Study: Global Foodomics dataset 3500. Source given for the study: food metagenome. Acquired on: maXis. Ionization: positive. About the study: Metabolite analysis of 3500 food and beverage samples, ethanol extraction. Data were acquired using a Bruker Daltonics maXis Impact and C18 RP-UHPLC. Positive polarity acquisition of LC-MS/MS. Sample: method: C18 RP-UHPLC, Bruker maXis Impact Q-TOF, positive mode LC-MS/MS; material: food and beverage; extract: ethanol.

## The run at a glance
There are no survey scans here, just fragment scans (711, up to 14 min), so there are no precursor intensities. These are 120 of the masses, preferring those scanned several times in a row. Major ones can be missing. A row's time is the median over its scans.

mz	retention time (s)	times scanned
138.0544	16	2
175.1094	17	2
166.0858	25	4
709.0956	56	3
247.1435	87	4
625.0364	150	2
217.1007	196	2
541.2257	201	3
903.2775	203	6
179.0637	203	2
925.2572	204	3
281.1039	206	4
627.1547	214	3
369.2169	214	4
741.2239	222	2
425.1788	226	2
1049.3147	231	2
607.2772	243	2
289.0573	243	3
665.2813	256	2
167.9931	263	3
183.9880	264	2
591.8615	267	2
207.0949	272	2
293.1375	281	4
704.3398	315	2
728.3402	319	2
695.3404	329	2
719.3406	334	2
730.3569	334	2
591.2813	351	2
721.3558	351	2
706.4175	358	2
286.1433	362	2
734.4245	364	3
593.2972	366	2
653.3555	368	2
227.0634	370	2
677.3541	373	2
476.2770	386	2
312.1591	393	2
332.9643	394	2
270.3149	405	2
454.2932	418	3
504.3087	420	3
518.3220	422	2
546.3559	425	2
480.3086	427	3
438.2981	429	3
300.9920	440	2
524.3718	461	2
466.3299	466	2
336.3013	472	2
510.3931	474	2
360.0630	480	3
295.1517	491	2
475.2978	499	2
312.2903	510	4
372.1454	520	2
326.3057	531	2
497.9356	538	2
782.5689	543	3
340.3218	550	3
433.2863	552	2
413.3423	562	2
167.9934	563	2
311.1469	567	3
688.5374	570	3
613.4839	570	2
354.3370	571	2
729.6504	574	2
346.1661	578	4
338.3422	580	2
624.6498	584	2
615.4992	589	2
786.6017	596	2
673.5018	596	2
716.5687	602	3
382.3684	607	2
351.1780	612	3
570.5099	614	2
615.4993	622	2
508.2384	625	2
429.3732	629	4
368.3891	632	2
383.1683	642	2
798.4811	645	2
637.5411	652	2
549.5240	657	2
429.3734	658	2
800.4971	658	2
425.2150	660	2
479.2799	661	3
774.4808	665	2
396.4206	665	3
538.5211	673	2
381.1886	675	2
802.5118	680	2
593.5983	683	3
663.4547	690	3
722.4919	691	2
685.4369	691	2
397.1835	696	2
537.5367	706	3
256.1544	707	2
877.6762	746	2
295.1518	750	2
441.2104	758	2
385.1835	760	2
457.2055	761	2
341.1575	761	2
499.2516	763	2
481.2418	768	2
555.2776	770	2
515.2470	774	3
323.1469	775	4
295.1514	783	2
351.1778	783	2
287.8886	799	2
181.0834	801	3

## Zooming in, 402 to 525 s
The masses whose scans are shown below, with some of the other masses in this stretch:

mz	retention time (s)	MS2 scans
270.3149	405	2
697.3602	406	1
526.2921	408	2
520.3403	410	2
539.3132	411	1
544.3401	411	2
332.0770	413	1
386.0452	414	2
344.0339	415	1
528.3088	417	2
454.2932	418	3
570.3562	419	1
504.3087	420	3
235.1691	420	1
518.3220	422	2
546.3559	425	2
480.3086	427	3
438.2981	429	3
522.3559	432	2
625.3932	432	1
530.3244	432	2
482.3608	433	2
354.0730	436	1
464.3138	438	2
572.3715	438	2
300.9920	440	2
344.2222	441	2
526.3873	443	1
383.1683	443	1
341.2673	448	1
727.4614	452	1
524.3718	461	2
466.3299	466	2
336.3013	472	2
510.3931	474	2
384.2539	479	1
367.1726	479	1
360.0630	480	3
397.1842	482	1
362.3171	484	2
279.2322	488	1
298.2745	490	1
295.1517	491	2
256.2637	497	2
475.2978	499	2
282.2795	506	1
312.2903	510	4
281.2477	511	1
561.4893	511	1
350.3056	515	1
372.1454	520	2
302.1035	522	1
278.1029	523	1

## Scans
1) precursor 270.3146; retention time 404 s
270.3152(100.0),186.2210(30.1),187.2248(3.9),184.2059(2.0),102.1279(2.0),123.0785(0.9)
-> Composition C18H40N+; not identified further. Likely class: Organonitrogen compounds. Possibly formed in the source.
Peak formulas, by exact mass:
  m/z 102.1279 C6H16N+ (C12H24 lost)
  m/z 184.2059 C12H26N+ (C6H14 lost)
  m/z 186.2210 C12H28N+ (C6H12 lost)
  m/z 270.3152 precursor

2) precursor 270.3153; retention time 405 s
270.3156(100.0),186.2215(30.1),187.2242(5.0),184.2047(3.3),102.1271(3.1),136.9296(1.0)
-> Composition C18H40N+; not identified further. A better scan would help confirm this.
Peak formulas, by exact mass:
  m/z 102.1271 C6H16N+ (C12H24 lost)
  m/z 184.2047 C12H26N+ (C6H14 lost)
  m/z 186.2215 C12H28N+ (C6H12 lost)
  m/z 270.3156 precursor

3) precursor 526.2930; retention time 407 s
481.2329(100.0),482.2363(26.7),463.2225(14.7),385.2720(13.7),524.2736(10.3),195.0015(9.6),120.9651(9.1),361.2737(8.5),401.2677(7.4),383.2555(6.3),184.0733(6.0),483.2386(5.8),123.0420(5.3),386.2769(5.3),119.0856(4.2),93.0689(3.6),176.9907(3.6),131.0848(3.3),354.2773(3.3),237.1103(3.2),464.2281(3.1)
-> Composition C27H45NO7P+; not identified further. Likely class: Glycerophospholipids. A better scan would help confirm this.
Peak formulas, by exact mass:
  m/z 119.0856 C9H11+
  m/z 184.0733 C5H15NO4P+
  m/z 361.2737 C23H37O3+ (C4H8NO4P lost)
  m/z 385.2720 C25H37O3+ (C2H8NO4P lost)
  m/z 401.2677 C25H37O4+ (C2H8NO3P lost)
  m/z 463.2225 C25H36O6P+
  m/z 481.2329 C25H38O7P+ (C2H7N lost)

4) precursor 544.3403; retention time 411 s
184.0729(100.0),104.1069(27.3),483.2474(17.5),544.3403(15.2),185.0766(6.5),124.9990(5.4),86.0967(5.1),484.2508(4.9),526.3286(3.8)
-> Probably LPC 20:4, C28H50NO7P, as [M+H]+.
Peak formulas, by exact mass:
  m/z 86.0967 C5H12N+
  m/z 104.1069 C5H14NO+
  m/z 124.9990 C2H6O4P+
  m/z 184.0729 C5H15NO4P+
  m/z 544.3403 precursor

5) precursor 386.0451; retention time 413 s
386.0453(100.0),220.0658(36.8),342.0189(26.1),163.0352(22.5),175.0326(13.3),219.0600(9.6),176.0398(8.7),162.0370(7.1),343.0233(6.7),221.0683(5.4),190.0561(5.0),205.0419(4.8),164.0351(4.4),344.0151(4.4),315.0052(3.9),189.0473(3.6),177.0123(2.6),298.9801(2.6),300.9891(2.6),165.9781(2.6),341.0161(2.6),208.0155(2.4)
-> Ion C18H16N3OS3+, likely [M+H]+ of C18H15N3OS3; structure open. Likely class: Benzothiazoles.
Ranked candidates for C18H15N3OS3 [M+H]+:
  0.11 c1ccc2sc(Sc3ccc4nc(N5CCOCC5)sc4c3)nc2c1 (in silico)
  0.03 c1ccc2sc(Sc3cc4c(N5CCOCC5)nccc4s3)nc2c1 (in silico)
  0.86 something else
Peak formulas, by exact mass:
  m/z 162.0370 C9H8NS+
  m/z 165.9781 C7H4NS2+
  m/z 175.0326 C9H7N2S+
  m/z 176.0398 C9H8N2S+•
  m/z 177.0123 C8H5N2OS+
  m/z 189.0473 C10H9N2S+ (C8H7NOS2 lost)
  m/z 190.0561 C10H10N2S+•
  m/z 205.0419 C10H9N2OS+ (C8H7NS2 lost)
  m/z 220.0658 C11H12N2OS+•
  m/z 342.0189 C16H12N3S3+ (C2H4O lost)
  m/z 386.0453 precursor

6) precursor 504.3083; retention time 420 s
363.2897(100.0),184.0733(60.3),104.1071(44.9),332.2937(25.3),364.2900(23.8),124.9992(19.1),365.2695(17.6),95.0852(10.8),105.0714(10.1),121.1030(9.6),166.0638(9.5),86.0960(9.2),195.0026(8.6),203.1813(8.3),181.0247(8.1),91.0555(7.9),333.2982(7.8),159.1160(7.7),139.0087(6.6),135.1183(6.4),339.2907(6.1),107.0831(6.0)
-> Composition C25H47NO7P+; not identified further. Likely class: Glycerophospholipids.
Peak formulas, by exact mass:
  m/z 86.0960 C5H12N+
  m/z 95.0852 C7H11+
  m/z 104.1071 C5H14NO+
  m/z 124.9992 C2H6O4P+
  m/z 159.1160 C12H15+
  m/z 166.0638 C12H8N+
  m/z 181.0247 C5H10O5P+
  m/z 184.0733 C5H15NO4P+
  m/z 332.2937 C22H38NO+ (C3H9O6P lost)
  m/z 363.2897 C23H39O3+ (C2H8NO4P lost)
  m/z 365.2695 C22H37O4+ (C3H10NO3P lost)

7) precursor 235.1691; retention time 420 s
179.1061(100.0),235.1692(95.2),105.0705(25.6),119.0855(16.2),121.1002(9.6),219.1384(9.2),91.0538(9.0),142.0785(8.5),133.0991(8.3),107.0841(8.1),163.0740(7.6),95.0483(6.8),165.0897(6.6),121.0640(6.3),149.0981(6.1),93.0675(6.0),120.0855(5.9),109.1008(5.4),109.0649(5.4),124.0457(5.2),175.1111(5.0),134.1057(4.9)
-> Composition C15H23O2+; not identified further.
Peak formulas, by exact mass:
  m/z 91.0538 C7H7+ (C8H16O2 lost)
  m/z 95.0483 C6H7O+ (C9H16O lost)
  m/z 105.0705 C8H9+ (C7H14O2 lost)
  m/z 109.0649 C7H9O+ (C8H14O lost)
  m/z 109.1008 C8H13+ (C7H10O2 lost)
  m/z 119.0855 C9H11+ (C6H12O2 lost)
  m/z 121.0640 C8H9O+ (C7H14O lost)
  m/z 121.1002 C9H13+ (C6H10O2 lost)
  m/z 175.1111 C12H15O+ (C3H8O lost)
  m/z 179.1061 C11H15O2+ (C4H8 lost)
  m/z 219.1384 C14H19O2+ (CH4 lost)
  m/z 235.1692 precursor

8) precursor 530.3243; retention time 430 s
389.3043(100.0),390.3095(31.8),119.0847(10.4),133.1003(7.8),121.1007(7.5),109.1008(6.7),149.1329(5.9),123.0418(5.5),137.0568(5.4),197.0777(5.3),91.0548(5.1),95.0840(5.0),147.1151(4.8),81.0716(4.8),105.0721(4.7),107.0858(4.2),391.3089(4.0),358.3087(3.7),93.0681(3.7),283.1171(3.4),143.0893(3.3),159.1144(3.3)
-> [M+H]+ of LPE 22:4, C27H48NO7P (rule-based lipid annotation).
Peak formulas, by exact mass:
  m/z 91.0548 C7H7+
  m/z 107.0858 C8H11+
  m/z 109.1008 C8H13+
  m/z 119.0847 C9H11+
  m/z 121.1007 C9H13+
  m/z 133.1003 C10H13+
  m/z 149.1329 C11H17+
  m/z 389.3043 C25H41O3+ (C2H8NO4P lost)

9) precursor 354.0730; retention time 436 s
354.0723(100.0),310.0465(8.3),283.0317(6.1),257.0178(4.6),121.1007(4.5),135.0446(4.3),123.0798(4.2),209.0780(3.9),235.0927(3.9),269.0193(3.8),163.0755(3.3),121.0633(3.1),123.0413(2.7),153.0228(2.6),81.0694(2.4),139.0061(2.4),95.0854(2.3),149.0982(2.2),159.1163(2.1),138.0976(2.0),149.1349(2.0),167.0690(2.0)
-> Formula C15H13F2N3O3S ([M+H]+), rings plus double bonds: 10. No structure assigned.
Peak formulas, by exact mass:
  m/z 81.0694 C6H9+
  m/z 95.0854 C7H11+
  m/z 121.0633 C6H7N3+•
  m/z 121.1007 C9H13+
  m/z 123.0798 C8H11O+
  m/z 235.0927 C14H13F2O+ (CHN3O2S lost)
  m/z 269.0193 C11H7F2N2O2S+ (C4H7NO lost)
  m/z 283.0317 C15H8FN2OS+
  m/z 354.0723 precursor

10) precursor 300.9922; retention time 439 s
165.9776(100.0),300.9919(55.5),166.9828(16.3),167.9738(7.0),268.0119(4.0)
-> Ion C14H9N2S3+, likely [M+H]+ of C14H8N2S3; structure open.
Ranked candidates for C14H8N2S3 [M+H]+:
  0.31 2-(1,3-benzothiazol-2-ylsulfanyl)-1,3-benzothiazole, c1ccc2sc(Sc3nc4ccccc4s3)nc2c1
  0.06 1-isothiocyanato-4-(4-isothiocyanatophenyl)sulfanylbenzene, S=C=Nc1ccc(Sc2ccc(N=C=S)cc2)cc1
  0.63 something else
Peak formulas, by exact mass:
  m/z 165.9776 C7H4NS2+ (C7H5NS lost)
  m/z 300.9919 precursor

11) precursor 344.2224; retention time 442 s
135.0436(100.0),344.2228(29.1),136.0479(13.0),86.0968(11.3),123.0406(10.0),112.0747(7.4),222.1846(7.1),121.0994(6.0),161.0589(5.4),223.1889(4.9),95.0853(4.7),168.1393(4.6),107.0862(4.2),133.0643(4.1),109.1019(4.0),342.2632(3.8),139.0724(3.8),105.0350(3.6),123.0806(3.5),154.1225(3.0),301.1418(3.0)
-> [M+H]+ of C21H29NO3; best candidate, uncertain: Piperolein B, O=C(CCCCCCC=Cc1ccc2c(c1)OCO2)N1CCCCC1. Likely class: Benzodioxoles. A better scan would help confirm this.
Ranked candidates for C21H29NO3 [M+H]+:
  0.54 Piperolein B, O=C(CCCCCCC=Cc1ccc2c(c1)OCO2)N1CCCCC1
  0.46 something else
Peak formulas, by exact mass:
  m/z 86.0968 C5H12N+
  m/z 95.0853 C7H11+
  m/z 107.0862 C8H11+
  m/z 112.0747 C6H10NO+
  m/z 133.0643 C9H9O+
  m/z 135.0436 C8H7O2+
  m/z 161.0589 C10H9O2+ (C11H21NO lost)
  m/z 222.1846 C14H24NO+ (C7H6O2 lost)
  m/z 344.2228 precursor

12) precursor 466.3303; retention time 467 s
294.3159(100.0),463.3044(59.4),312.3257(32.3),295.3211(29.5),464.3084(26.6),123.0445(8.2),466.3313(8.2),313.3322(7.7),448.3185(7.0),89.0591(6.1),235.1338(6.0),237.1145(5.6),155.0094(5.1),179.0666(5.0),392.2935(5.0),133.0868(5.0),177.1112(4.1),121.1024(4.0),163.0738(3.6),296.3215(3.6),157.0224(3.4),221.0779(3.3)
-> Ion C23H49NO6P+, likely [M+H]+ of C23H48NO6P; structure open. Likely class: Glycerophospholipids.
Ranked candidates for C23H48NO6P [M+H]+:
  0.09 CCCCCCCCC=CCCCCCCCCNCCOP(=O)(O)OCC(O)CO (in silico)
  0.91 something else
Peak formulas, by exact mass:
  m/z 155.0094 C3H8O5P+
  m/z 294.3159 C20H40N+ (C3H9O6P lost)
  m/z 312.3257 C20H42NO+ (C3H7O5P lost)
  m/z 392.2935 C20H43NO4P+ (C3H6O2 lost)
  m/z 448.3185 C23H47NO5P+ (H2O lost)
  m/z 466.3313 precursor

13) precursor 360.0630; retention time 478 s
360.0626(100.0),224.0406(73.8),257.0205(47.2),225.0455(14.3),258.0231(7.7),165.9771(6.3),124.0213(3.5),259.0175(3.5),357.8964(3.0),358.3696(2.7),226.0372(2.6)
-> Tentative composition C20H14N3S2+.
Peak formulas, by exact mass:
  m/z 124.0213 C6H6NS+
  m/z 165.9771 C7H4NS2+ (C13H10N2 lost)
  m/z 224.0406 C13H8N2S+•
  m/z 257.0205 C13H9N2S2+ (C7H5N lost)
  m/z 360.0626 precursor

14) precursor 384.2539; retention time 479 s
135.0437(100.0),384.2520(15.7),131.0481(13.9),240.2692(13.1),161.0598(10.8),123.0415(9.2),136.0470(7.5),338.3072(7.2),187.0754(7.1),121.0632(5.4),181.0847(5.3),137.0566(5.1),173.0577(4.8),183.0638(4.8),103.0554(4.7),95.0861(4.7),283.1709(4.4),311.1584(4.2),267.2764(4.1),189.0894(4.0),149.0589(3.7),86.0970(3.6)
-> Composition C24H34NO3+; not identified further. Likely class: Benzodioxoles. A better scan would help confirm this.
Peak formulas, by exact mass:
  m/z 95.0861 C7H11+
  m/z 131.0481 C9H7O+
  m/z 135.0437 C8H7O2+
  m/z 161.0598 C10H9O2+
  m/z 181.0847 C10H13O3+
  m/z 187.0754 C12H11O2+ (C12H23NO lost)
  m/z 384.2520 precursor

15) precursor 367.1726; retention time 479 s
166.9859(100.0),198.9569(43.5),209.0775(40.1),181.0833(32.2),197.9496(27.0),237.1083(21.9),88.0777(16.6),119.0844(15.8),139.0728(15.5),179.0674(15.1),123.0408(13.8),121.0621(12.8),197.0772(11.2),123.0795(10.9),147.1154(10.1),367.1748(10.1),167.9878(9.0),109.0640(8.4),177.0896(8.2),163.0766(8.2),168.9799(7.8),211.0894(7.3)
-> Tentative composition C17H28NaO7+. The call may need more than this one scan.

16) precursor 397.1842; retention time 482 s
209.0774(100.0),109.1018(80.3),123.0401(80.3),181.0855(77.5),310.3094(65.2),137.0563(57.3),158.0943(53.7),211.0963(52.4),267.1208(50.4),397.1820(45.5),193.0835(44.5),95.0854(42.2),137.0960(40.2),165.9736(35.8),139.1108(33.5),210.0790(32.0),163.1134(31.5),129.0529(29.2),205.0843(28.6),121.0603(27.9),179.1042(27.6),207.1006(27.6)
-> Ion C18H30NaO8+, likely [M+Na]+ of C18H30O8; structure open. A better scan would help confirm this.
Peak formulas, by exact mass:
  m/z 95.0854 C7H11+
  m/z 109.1018 C8H13+
  m/z 129.0529 C4H10NaO3+
  m/z 137.0563 C6H10NaO2+
  m/z 137.0960 C9H13O+
  m/z 139.1108 C9H15O+
  m/z 179.1042 C9H16NaO2+
  m/z 181.0855 C10H13O3+
  m/z 193.0835 C9H14NaO3+
  m/z 207.1006 C12H15O3+
  m/z 209.0774 C9H14NaO4+ (C9H16O4 lost)
  m/z 211.0963 C11H15O4+ (C7H15NaO4 lost)
  m/z 267.1208 C12H20NaO5+ (C6H10O3 lost)
  m/z 397.1820 precursor

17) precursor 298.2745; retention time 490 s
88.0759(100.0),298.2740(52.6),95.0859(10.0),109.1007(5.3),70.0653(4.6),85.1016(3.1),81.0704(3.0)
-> Ion C18H36NO2+, likely [M+H]+ of C18H35NO2; structure open.
Ranked candidates for C18H35NO2 [M+H]+:
  0.36 1-morpholin-4-yltetradecan-1-one, CCCCCCCCCCCCCC(=O)N1CCOCC1
  0.64 something else
Peak formulas, by exact mass:
  m/z 70.0653 C4H8N+
  m/z 88.0759 C4H10NO+
  m/z 95.0859 C7H11+
  m/z 109.1007 C8H13+ (C10H23NO2 lost)
  m/z 298.2740 precursor

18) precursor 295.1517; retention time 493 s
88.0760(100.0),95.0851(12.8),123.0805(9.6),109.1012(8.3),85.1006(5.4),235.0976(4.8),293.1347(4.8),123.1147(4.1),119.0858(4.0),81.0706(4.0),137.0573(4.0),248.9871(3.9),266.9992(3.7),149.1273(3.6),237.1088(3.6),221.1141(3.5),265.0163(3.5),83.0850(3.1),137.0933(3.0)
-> [M+H]+ of C12H18N6O3; best candidate, uncertain: Puromycin aminonucleoside, CN(C)c1ncnc2c1ncn2C1OC(CO)C(N)C1O. The call may need more than this one scan.
Ranked candidates for C12H18N6O3 [M+H]+:
  0.53 Puromycin aminonucleoside, CN(C)c1ncnc2c1ncn2C1OC(CO)C(N)C1O
  0.03 CN(C)c1ncnc2c1ncn2C1OC(CO)C(O)C1N
  0.44 something else
Peak formulas, by exact mass:
  m/z 81.0706 C6H9+
  m/z 85.1006 C6H13+
  m/z 88.0760 C4H10NO+
  m/z 95.0851 C7H11+
  m/z 109.1012 C8H13+ (C4H6N6O3 lost)
  m/z 123.0805 C8H11O+ (C4H8N6O2 lost)

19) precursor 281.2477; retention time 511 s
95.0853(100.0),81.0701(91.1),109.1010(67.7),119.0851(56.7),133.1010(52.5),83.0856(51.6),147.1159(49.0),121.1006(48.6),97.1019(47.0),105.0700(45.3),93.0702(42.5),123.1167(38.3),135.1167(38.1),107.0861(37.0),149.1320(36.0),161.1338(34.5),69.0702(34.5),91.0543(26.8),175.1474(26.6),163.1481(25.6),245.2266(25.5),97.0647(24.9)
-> Composition C18H33O2+; not identified further. Likely class: Fatty Acyls.
Peak formulas, by exact mass:
  m/z 69.0702 C5H9+
  m/z 81.0701 C6H9+
  m/z 83.0856 C6H11+ (C12H22O2 lost)
  m/z 91.0543 C7H7+
  m/z 93.0702 C7H9+ (C11H24O2 lost)
  m/z 95.0853 C7H11+ (C11H22O2 lost)
  m/z 97.0647 C6H9O+ (C12H24O lost)
  m/z 97.1019 C7H13+ (C11H20O2 lost)
  m/z 105.0700 C8H9+
  m/z 107.0861 C8H11+ (C10H22O2 lost)
  m/z 109.1010 C8H13+ (C10H20O2 lost)
  m/z 119.0851 C9H11+
  m/z 121.1006 C9H13+ (C9H20O2 lost)
  m/z 123.1167 C9H15+ (C9H18O2 lost)
  m/z 133.1010 C10H13+
  m/z 135.1167 C10H15+ (C8H18O2 lost)
  m/z 147.1159 C11H15+
  m/z 149.1320 C11H17+ (C7H16O2 lost)
  m/z 163.1481 C12H19+ (C6H14O2 lost)
  m/z 245.2266 C18H29+ (2 H2O lost)

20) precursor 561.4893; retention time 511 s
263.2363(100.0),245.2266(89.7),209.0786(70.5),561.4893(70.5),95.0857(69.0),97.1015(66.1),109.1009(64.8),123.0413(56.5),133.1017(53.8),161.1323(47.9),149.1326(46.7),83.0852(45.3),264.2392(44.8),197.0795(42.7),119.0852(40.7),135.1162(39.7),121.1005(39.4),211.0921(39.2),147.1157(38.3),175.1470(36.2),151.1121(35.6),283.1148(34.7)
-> Composition C36H65O4+; not identified further. Likely class: Fatty Acyls.
Peak formulas, by exact mass:
  m/z 83.0852 C6H11+
  m/z 95.0857 C7H11+
  m/z 97.1015 C7H13+
  m/z 109.1009 C8H13+
  m/z 119.0852 C9H11+
  m/z 121.1005 C9H13+
  m/z 133.1017 C10H13+
  m/z 135.1162 C10H15+
  m/z 147.1157 C11H15+
  m/z 149.1326 C11H17+
  m/z 151.1121 C10H15O+
  m/z 161.1323 C12H17+
  m/z 175.1470 C13H19+
  m/z 197.0795 C10H13O4+
  m/z 245.2266 C18H29+
  m/z 263.2363 C18H31O+
  m/z 561.4893 precursor

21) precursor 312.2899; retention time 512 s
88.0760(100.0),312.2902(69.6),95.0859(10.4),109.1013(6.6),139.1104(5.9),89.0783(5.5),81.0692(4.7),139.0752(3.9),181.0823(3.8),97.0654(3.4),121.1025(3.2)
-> Composition C19H38NO2+; not identified further.
Peak formulas, by exact mass:
  m/z 81.0692 C6H9+
  m/z 88.0760 C4H10NO+
  m/z 95.0859 C7H11+
  m/z 109.1013 C8H13+
  m/z 312.2902 precursor

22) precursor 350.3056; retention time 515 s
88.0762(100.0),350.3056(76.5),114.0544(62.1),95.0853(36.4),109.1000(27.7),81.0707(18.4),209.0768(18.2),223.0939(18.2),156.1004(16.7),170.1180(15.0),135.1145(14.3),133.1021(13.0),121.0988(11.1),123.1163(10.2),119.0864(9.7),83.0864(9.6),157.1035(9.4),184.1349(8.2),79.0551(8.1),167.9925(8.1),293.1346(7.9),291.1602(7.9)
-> Ranked ion formulas (unconfirmed): C22H40NO2+, score 0.52. Top candidate: [M+H]+ of C22H39NO2. Under C22H40NO2+: assigned ions: 170.1180 C9H16NO2+, 123.1163 C9H15+, 114.0544 C5H8NO2+, 109.1000 C8H13+, 95.0853 C7H11+, 88.0762 C4H10NO+.

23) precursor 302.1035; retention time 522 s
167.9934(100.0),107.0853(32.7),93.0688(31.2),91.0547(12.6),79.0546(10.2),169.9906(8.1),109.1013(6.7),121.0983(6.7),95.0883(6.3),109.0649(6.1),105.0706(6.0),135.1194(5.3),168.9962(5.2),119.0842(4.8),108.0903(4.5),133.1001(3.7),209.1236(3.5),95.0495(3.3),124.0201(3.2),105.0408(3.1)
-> Fragments with one fitting formula: 109.1013 C8H13+, 109.0649 C7H9O+, 107.0853 C8H11+, 91.0547 C7H7+, 79.0546 C6H7+.

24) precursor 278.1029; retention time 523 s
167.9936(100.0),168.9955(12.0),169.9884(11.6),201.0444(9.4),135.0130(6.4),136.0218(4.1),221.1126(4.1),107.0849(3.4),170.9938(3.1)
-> Ion C15H20NS2+, likely [M+H]+ of C15H19NS2; structure open.
Peak formulas, by exact mass:
  m/z 136.0218 C7H6NS+ (C8H14S lost)
  m/z 167.9936 C7H6NS2+ (C8H14 lost)

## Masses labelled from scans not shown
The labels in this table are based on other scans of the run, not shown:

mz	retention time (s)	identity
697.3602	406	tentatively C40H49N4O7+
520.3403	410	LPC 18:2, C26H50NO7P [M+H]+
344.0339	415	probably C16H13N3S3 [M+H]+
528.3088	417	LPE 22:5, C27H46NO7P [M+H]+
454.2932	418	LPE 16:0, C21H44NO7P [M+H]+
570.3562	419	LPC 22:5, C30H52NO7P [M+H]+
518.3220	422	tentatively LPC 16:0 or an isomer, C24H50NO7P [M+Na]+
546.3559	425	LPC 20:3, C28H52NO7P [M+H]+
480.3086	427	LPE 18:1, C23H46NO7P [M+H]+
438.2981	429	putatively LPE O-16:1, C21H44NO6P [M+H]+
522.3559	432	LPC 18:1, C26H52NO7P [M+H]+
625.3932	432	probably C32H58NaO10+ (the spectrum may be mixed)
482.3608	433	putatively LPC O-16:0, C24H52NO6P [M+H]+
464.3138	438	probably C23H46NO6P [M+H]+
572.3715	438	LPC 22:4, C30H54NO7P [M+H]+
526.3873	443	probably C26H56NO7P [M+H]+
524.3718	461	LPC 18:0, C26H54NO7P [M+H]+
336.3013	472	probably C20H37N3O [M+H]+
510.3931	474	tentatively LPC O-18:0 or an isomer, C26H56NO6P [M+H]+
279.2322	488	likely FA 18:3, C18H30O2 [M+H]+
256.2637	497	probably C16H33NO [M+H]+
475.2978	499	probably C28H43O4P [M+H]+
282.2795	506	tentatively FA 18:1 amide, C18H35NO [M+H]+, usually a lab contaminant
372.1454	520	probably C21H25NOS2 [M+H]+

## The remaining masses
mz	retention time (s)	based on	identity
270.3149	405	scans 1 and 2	C18H40N+
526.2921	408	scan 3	probably C27H45NO7P+
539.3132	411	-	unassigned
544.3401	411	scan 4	likely LPC 20:4, C28H50NO7P [M+H]+
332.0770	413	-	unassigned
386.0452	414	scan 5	probably C18H15N3OS3 [M+H]+
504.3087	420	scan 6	C25H47NO7P+
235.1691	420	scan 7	C15H23O2+
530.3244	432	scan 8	LPE 22:4, C27H48NO7P [M+H]+
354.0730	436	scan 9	probably C15H13F2N3O3S [M+H]+
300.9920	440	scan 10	probably C14H8N2S3 [M+H]+
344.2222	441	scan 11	tentatively Piperolein B, C21H29NO3 [M+H]+
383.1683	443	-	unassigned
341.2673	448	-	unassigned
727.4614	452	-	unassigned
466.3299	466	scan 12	probably C23H48NO6P [M+H]+
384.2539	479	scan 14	probably C24H34NO3+
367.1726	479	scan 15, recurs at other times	tentatively C17H28NaO7+ (perhaps background, or a peak's tail)
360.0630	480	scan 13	tentatively C20H14N3S2+
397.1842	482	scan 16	probably C18H30O8 [M+Na]+
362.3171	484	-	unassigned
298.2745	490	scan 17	probably C18H35NO2 [M+H]+
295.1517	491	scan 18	tentatively Puromycin aminonucleoside, C12H18N6O3 [M+H]+
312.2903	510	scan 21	C19H38NO2+
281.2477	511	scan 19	C18H33O2+
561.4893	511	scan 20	C36H65O4+
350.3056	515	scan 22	unassigned
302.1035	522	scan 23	unassigned
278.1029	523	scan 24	probably C15H19NS2 [M+H]+